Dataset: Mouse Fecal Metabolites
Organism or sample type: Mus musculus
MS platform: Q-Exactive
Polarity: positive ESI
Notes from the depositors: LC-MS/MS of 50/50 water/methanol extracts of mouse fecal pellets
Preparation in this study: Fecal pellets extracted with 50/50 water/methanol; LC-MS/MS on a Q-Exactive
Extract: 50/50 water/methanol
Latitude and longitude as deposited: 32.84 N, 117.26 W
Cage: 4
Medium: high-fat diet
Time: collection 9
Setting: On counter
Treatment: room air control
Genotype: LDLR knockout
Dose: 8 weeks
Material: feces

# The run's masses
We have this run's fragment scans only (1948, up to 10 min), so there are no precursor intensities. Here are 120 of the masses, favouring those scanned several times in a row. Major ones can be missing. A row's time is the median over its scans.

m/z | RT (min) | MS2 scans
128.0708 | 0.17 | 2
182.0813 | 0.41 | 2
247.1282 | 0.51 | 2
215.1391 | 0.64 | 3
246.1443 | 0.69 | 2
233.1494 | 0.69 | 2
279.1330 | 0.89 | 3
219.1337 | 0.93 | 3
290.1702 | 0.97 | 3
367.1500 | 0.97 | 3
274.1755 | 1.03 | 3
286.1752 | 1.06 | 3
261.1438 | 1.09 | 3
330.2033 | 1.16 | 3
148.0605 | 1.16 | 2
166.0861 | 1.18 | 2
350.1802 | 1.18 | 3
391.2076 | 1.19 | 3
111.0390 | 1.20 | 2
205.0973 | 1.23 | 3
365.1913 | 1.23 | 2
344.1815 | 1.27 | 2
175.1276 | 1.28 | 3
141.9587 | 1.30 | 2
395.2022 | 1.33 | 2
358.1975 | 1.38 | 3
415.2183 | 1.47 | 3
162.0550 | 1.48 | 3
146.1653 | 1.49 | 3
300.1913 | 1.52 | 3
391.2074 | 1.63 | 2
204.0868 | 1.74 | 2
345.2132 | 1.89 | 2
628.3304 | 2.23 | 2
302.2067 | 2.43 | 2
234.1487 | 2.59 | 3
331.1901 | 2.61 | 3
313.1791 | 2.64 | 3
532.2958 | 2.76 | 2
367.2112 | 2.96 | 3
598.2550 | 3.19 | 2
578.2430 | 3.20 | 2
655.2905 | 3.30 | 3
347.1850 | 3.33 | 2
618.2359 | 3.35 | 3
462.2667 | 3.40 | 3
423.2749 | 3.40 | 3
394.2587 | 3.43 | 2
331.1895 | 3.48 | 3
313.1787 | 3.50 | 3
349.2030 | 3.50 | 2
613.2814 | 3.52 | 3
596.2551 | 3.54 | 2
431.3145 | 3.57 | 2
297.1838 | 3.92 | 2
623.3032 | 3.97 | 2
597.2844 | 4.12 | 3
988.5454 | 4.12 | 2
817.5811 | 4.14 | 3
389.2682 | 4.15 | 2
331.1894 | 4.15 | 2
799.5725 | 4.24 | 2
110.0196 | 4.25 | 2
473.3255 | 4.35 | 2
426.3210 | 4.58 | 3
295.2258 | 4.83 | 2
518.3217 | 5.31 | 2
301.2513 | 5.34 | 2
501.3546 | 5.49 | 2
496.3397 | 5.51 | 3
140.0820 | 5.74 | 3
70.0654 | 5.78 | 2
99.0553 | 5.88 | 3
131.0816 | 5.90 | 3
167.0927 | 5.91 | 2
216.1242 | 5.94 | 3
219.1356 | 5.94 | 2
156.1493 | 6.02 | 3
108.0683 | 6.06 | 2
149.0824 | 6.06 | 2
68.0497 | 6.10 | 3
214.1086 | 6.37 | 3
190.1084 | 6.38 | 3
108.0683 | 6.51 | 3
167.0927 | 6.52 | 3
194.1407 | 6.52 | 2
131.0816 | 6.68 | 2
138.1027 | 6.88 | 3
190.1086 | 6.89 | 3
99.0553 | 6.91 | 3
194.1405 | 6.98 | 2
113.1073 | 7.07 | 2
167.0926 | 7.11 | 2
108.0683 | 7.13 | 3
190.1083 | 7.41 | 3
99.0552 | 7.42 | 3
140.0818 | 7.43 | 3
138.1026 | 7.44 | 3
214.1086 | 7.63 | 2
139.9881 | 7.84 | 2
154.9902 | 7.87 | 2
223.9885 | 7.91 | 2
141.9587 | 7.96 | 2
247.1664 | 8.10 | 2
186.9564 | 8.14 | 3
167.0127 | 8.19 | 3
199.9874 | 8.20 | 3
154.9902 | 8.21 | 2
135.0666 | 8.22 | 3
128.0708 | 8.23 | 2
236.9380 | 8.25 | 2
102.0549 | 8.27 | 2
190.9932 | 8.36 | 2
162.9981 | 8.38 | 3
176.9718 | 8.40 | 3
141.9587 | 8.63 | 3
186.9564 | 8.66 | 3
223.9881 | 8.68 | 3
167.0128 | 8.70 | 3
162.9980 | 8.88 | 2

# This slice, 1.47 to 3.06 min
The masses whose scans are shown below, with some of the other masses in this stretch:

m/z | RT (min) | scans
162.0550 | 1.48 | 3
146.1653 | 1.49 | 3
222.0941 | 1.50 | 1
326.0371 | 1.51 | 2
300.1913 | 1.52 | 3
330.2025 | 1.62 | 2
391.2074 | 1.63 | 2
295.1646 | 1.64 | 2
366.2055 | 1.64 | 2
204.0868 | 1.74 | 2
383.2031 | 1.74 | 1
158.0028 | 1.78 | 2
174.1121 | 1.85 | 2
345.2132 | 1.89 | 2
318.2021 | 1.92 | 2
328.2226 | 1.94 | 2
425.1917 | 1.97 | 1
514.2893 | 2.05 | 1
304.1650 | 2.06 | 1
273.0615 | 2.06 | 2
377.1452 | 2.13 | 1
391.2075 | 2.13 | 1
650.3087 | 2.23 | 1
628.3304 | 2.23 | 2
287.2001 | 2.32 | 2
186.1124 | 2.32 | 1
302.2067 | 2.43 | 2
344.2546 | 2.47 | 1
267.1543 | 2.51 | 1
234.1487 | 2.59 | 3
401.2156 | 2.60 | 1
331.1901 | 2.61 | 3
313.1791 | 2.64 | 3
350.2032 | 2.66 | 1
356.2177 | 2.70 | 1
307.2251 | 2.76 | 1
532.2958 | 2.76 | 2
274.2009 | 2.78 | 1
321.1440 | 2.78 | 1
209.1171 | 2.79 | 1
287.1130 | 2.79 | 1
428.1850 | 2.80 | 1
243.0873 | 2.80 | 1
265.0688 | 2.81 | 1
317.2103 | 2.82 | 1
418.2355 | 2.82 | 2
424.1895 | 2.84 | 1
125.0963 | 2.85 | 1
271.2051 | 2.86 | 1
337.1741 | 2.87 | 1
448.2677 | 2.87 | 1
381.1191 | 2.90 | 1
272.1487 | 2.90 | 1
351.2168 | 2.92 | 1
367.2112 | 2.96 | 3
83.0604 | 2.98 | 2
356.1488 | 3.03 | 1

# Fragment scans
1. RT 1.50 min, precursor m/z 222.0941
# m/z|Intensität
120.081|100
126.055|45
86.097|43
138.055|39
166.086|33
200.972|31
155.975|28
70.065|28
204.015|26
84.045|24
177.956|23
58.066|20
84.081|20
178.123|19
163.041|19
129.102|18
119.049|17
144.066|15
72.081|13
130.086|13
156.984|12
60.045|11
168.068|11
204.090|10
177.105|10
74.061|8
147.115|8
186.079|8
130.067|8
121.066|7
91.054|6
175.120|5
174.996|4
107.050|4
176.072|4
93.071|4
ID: Fragments with one fitting formula: 121.066 C8H9O+, 120.081 C8H10N+, 91.054 C7H7+, 84.081 C5H10N+, 84.045 C4H6NO+, 72.081 C4H10N+, 70.065 C4H8N+, 60.045 C2H6NO+, 58.066 C3H8N+.

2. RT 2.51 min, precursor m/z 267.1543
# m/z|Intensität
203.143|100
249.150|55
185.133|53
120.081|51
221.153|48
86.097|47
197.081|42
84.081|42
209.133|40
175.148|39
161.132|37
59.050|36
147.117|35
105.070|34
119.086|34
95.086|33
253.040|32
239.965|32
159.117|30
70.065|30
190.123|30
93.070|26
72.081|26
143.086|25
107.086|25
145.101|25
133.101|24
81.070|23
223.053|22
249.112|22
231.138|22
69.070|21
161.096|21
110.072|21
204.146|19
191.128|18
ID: Fragments with one fitting formula: 161.132 C12H17+, 159.117 C12H15+, 147.117 C11H15+, 145.101 C11H13+, 133.101 C10H13+, 120.081 C8H10N+, 119.086 C9H11+, 107.086 C8H11+, 105.070 C8H9+, 95.086 C7H11+, 93.070 C7H9+, 86.097 C5H12N+, 84.081 C5H10N+, 81.070 C6H9+, 72.081 C4H10N+, 70.065 C4H8N+, 69.070 C5H9+, 59.050 C3H7O+.

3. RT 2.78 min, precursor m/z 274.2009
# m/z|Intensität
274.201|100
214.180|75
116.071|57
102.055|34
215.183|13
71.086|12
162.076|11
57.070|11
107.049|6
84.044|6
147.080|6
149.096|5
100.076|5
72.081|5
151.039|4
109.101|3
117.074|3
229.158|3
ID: Ion C14H28NO4+, likely [M+H]+ of C14H27NO4; structure open. Confidence 0.88. Class: Carboxylic acids and derivatives.
Peak formulas, by exact mass:
  274.201 C14H28NO4+ precursor
  214.180 C12H24NO2+ (loss of C2H4O2)
  162.076 C6H12NO4+
  149.096 C10H13O+
  147.080 C10H11O+
  116.071 C5H10NO2+
  109.101 C8H13+
  107.049 C7H7O+
  102.055 C4H8NO2+
  100.076 C5H10NO+
  84.044 C4H6NO+
  72.081 C4H10N+
  71.086 C5H11+
  57.070 C4H9+

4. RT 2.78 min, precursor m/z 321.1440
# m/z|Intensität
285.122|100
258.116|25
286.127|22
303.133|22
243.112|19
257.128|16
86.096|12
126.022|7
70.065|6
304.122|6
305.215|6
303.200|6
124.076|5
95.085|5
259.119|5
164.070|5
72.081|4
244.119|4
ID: Ion C16H21N2O5+, likely [M+H]+ of C16H20N2O5; structure open. Confidence 0.86.
Peak formulas, by exact mass:
  303.133 C16H19N2O4+ (loss of H2O)
  285.122 C16H17N2O3+ (loss of 2 H2O)
  257.128 C15H17N2O2+ (loss of CH2O2 + H2O)
  244.119 C11H18NO5+ (loss of C5H3N)
  243.112 C14H15N2O2+ (loss of C2H6O3)
  164.070 C9H10NO2+
  124.076 C7H10NO+
  95.085 C7H11+
  86.096 C5H12N+
  72.081 C4H10N+
  70.065 C4H8N+

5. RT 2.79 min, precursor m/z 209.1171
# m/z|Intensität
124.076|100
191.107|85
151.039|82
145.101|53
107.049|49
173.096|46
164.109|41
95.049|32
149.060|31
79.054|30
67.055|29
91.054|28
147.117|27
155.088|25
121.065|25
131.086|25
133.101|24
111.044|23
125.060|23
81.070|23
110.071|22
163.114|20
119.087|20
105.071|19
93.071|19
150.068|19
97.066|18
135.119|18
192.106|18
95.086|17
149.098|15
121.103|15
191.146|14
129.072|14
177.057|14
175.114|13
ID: Ion formula C12H17O3+; adduct and structure open. Confidence 1.00.
Peak formulas, by exact mass:
  191.107 C12H15O2+ (loss of H2O)
  173.096 C12H13O+ (loss of 2 H2O)
  151.039 C8H7O3+ (loss of C4H10)
  150.068 C9H10O2+•
  149.060 C9H9O2+ (loss of C3H8O)
  147.117 C11H15+ (loss of CH2O3)
  145.101 C11H13+ (loss of CH2O2 + H2O)
  133.101 C10H13+ (loss of C2H4O3)
  131.086 C10H11+ (loss of C2H6O3)
  125.060 C7H9O2+ (loss of C5H8O)
  121.065 C8H9O+ (loss of C4H8O2)
  119.087 C9H11+ (loss of C3H6O3)
  111.044 C6H7O2+ (loss of C6H10O)
  107.049 C7H7O+
  105.071 C8H9+
  97.066 C6H9O+
  95.086 C7H11+
  95.049 C6H7O+
  93.071 C7H9+
  91.054 C7H7+
  81.070 C6H9+
  79.054 C6H7+
  67.055 C5H7+

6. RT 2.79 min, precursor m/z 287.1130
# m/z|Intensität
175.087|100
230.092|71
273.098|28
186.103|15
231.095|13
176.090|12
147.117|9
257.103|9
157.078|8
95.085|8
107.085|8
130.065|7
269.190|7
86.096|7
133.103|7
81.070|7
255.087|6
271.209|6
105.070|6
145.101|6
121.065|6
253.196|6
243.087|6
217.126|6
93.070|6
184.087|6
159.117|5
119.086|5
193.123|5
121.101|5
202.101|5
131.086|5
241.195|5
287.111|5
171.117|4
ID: Tentative composition C14H15N4O3+. Confidence 0.88.
Peak formulas, by exact mass:
  287.111 C14H15N4O3+ precursor
  273.098 C13H13N4O3+ (loss of CH2)
  257.103 C13H13N4O2+ (loss of CH2O)
  255.087 C13H11N4O2+ (loss of CH4O)
  243.087 C12H11N4O2+ (loss of C2H4O)
  230.092 C12H12N3O2+ (loss of C2H3NO)
  186.103 C11H12N3+
  184.087 C11H10N3+
  175.087 C10H11N2O+
  159.117 C12H15+
  147.117 C11H15+
  145.101 C11H13+
  131.086 C10H11+
  130.065 C9H8N+
  121.065 C8H9O+
  119.086 C9H11+
  107.085 C8H11+
  105.070 C8H9+
  95.085 C7H11+
  93.070 C7H9+
  81.070 C6H9+

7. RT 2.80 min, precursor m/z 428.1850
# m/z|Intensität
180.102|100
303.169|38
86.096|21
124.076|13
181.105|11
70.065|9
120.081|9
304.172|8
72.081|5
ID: Fragments with one fitting formula: 120.081 C8H10N+, 86.096 C5H12N+, 70.065 C4H8N+. Tentative formulas, best first: C19H30N3O6S+, score 0.14.

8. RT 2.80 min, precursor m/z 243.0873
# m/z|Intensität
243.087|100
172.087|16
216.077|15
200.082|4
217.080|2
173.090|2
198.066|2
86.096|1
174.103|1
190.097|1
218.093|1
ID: [M+H]+ of lumichrome (C12H10N4O2); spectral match. Cc1cc2nc3[nH]c(=O)[nH]c(=O)c3nc2cc1C. Belongs to Organoheterocyclic compounds / Pteridines and derivatives.
Peak formulas, by exact mass:
  243.087 C12H11N4O2+ precursor
  216.077 C11H10N3O2+ (loss of HCN)
  200.082 C11H10N3O+ (loss of HNCO)
  198.066 C11H8N3O+ (loss of CH3NO)
  172.087 C10H10N3+ (loss of C2HNO2)

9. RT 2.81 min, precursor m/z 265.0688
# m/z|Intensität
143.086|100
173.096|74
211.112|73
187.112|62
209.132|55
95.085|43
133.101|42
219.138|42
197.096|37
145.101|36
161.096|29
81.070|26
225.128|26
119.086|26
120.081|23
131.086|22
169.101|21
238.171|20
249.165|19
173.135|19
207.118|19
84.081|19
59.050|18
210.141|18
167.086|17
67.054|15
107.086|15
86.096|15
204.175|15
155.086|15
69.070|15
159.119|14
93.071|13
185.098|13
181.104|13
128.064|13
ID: Appears at about the same time as scan 8, and together they fit one molecule, C12H10N4O2, as [M+H]+ there and [M+Na]+ here. From this scan alone: Fragments with one fitting formula: 131.086 C10H11+, 119.086 C9H11+, 107.086 C8H11+, 95.085 C7H11+, 93.071 C7H9+, 86.096 C5H12N+, 84.081 C5H10N+, 81.070 C6H9+, 69.070 C5H9+, 67.054 C5H7+, 59.050 C3H7O+.

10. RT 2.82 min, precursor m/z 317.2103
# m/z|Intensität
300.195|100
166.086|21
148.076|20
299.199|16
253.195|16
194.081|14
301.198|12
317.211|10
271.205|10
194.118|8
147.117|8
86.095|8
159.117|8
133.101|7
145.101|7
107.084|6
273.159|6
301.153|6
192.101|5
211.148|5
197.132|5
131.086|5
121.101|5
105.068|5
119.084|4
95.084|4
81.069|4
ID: Ion formula C20H29O3+; adduct and structure open. Some main peaks are unassigned, so the spectrum may be mixed.

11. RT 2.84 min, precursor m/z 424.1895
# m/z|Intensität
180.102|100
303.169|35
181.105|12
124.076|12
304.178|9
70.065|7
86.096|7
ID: Fragments with one fitting formula: 86.096 C5H12N+, 70.065 C4H8N+. Tentative formulas, best first: C20H30N3O5S+, score 0.13.

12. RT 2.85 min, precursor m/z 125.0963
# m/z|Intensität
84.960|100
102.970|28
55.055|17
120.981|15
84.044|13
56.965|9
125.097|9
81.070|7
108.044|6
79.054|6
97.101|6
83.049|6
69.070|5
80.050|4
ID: Ion C8H13O+, likely [M+H]+ of C8H12O; structure open. Some main peaks are unassigned, so the spectrum may be mixed.

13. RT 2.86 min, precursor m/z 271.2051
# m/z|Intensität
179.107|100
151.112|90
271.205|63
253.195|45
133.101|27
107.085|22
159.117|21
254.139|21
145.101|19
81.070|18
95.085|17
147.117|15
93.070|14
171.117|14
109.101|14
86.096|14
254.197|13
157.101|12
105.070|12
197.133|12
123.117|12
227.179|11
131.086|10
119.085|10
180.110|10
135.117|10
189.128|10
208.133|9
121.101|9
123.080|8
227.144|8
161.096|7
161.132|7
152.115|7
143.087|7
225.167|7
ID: Neutral losses: H2O to 253.195. Fragments with one fitting formula: 171.117 C13H15+, 161.132 C12H17+, 159.117 C12H15+, 157.101 C12H13+, 147.117 C11H15+, 145.101 C11H13+, 135.117 C10H15+, 133.101 C10H13+, 131.086 C10H11+, 123.117 C9H15+, 121.101 C9H13+, 119.085 C9H11+, 109.101 C8H13+, 107.085 C8H11+, 105.070 C8H9+, 95.085 C7H11+, 93.070 C7H9+, 81.070 C6H9+.

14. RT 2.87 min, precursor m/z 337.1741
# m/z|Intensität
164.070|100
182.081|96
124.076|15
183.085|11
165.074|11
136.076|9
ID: Ion C17H25N2O5+, likely [M+H]+ of C17H24N2O5; structure open. A better scan would help confirm this. Confidence 0.77.
Peak formulas, by exact mass:
  182.081 C9H12NO3+
  164.070 C9H10NO2+
  136.076 C8H10NO+
  124.076 C7H10NO+

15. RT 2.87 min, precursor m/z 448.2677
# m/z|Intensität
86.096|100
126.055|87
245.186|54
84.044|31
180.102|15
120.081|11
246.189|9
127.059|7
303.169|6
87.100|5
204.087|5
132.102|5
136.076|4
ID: Fragments with one fitting formula: 120.081 C8H10N+, 86.096 C5H12N+, 84.044 C4H6NO+.

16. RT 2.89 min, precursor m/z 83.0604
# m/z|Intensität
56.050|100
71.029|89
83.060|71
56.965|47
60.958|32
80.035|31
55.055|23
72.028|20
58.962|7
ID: Ion formula C4H7N2+; adduct and structure open. A better scan would help confirm this. Some main peaks are unassigned, so the spectrum may be mixed.

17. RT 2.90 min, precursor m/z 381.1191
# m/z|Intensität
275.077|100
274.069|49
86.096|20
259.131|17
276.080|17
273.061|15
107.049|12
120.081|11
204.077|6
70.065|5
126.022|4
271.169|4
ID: Tentative composition C19H17N4O5+. Confidence 0.66.
Peak formulas, by exact mass:
  275.077 C12H11N4O4+
  273.061 C12H9N4O4+
  204.077 C10H10N3O2+
  120.081 C8H10N+
  107.049 C7H7O+
  70.065 C4H8N+

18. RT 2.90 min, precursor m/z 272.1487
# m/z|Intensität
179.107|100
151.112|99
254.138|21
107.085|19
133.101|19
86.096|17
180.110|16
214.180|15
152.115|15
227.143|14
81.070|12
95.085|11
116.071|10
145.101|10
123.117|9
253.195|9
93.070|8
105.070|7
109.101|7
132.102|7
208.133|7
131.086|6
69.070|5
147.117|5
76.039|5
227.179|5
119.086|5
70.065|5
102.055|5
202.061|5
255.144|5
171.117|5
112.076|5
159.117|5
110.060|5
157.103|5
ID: Ion C13H22NO5+, likely [M+H]+ of C13H21NO5; structure open. Confidence 0.88. Class: Carboxylic acids and derivatives.
Peak formulas, by exact mass:
  254.138 C13H20NO4+ (loss of H2O)
  208.133 C12H18NO2+ (loss of CH2O2 + H2O)
  179.107 C11H15O2+ (loss of C2H7NO3)
  159.117 C12H15+
  151.112 C10H15O+
  147.117 C11H15+
  145.101 C11H13+
  133.101 C10H13+
  132.102 C6H14NO2+
  131.086 C10H11+
  123.117 C9H15+
  119.086 C9H11+
  116.071 C5H10NO2+
  112.076 C6H10NO+
  110.060 C6H8NO+
  109.101 C8H13+
  107.085 C8H11+
  105.070 C8H9+
  102.055 C4H8NO2+
  95.085 C7H11+
  93.070 C7H9+
  86.096 C5H12N+
  81.070 C6H9+
  76.039 C2H6NO2+
  70.065 C4H8N+
  69.070 C5H9+

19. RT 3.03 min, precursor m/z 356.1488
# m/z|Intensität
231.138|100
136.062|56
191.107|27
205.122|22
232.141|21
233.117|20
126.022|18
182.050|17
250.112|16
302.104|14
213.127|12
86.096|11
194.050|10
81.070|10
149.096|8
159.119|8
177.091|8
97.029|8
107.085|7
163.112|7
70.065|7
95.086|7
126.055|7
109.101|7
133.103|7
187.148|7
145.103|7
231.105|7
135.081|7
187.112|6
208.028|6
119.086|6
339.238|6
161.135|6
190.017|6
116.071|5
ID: Fragments with one fitting formula: 119.086 C9H11+, 116.071 C5H10NO2+, 109.101 C8H13+, 107.085 C8H11+, 95.086 C7H11+, 86.096 C5H12N+, 81.070 C6H9+, 70.065 C4H8N+.

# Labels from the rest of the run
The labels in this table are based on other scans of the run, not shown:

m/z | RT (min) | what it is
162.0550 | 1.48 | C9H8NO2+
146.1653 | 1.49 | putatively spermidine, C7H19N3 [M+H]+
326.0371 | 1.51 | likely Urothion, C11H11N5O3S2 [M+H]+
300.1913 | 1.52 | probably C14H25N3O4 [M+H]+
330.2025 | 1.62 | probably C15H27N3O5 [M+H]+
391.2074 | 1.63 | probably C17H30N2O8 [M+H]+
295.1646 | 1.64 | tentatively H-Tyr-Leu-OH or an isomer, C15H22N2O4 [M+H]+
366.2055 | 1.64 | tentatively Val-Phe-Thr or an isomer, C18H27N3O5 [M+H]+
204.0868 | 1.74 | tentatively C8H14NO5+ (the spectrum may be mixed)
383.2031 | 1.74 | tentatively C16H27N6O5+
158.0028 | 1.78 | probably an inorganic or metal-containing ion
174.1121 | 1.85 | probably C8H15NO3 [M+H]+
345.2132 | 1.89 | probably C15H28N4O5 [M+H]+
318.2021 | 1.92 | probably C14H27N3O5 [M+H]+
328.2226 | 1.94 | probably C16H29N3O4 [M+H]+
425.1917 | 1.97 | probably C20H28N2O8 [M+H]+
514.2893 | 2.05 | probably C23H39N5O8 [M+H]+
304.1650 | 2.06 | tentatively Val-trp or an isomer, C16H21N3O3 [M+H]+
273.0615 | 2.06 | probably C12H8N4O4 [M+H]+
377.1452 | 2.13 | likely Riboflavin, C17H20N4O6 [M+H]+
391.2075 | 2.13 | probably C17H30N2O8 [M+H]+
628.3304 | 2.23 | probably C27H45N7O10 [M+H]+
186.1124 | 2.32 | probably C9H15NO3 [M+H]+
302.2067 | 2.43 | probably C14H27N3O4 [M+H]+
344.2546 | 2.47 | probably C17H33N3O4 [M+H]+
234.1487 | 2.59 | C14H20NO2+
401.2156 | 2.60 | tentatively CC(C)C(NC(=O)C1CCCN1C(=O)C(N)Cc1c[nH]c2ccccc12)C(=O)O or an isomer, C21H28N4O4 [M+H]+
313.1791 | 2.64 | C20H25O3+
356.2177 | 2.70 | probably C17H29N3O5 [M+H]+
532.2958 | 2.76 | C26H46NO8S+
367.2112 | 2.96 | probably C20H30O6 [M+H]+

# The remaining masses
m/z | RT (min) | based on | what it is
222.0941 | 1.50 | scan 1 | no label
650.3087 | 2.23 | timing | probably [M+Na]+ of the molecule that gives 628.3304 (C27H45N7O10)
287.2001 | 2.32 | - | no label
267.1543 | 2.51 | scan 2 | no label
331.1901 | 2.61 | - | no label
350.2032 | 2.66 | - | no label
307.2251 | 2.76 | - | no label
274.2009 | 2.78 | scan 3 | probably C14H27NO4 [M+H]+
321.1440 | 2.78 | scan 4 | probably C16H20N2O5 [M+H]+
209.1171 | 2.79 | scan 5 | C12H17O3+
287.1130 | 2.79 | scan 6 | tentatively C14H15N4O3+
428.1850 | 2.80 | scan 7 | no label
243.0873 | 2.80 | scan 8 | putatively lumichrome, C12H10N4O2 [M+H]+
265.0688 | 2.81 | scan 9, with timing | probably [M+Na]+ of the molecule that gives 243.0873 (putatively lumichrome)
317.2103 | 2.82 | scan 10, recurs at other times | probably C20H29O3+ (the spectrum may be mixed) (perhaps background, or a peak's tail)
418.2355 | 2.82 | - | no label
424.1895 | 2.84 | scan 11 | no label
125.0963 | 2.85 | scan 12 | probably C8H12O [M+H]+ (the spectrum may be mixed)
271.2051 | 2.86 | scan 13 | no label
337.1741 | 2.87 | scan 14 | probably C17H24N2O5 [M+H]+
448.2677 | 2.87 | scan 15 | no label
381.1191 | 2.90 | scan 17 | tentatively C19H17N4O5+
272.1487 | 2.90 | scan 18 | probably C13H21NO5 [M+H]+
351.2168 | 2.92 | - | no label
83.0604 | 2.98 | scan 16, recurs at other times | probably C4H7N2+ (the spectrum may be mixed) (perhaps background, or a peak's tail)
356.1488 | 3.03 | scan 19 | no label

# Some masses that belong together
- At 2.23 min, 2 masses probably come from one molecule, C27H45N7O10: 628.3304 [M+H]+ and 650.3087 [M+Na]+.
- At 2.80 min, 2 masses probably come from one molecule, putatively lumichrome (C12H10N4O2): 243.0873 [M+H]+ and 265.0688 [M+Na]+.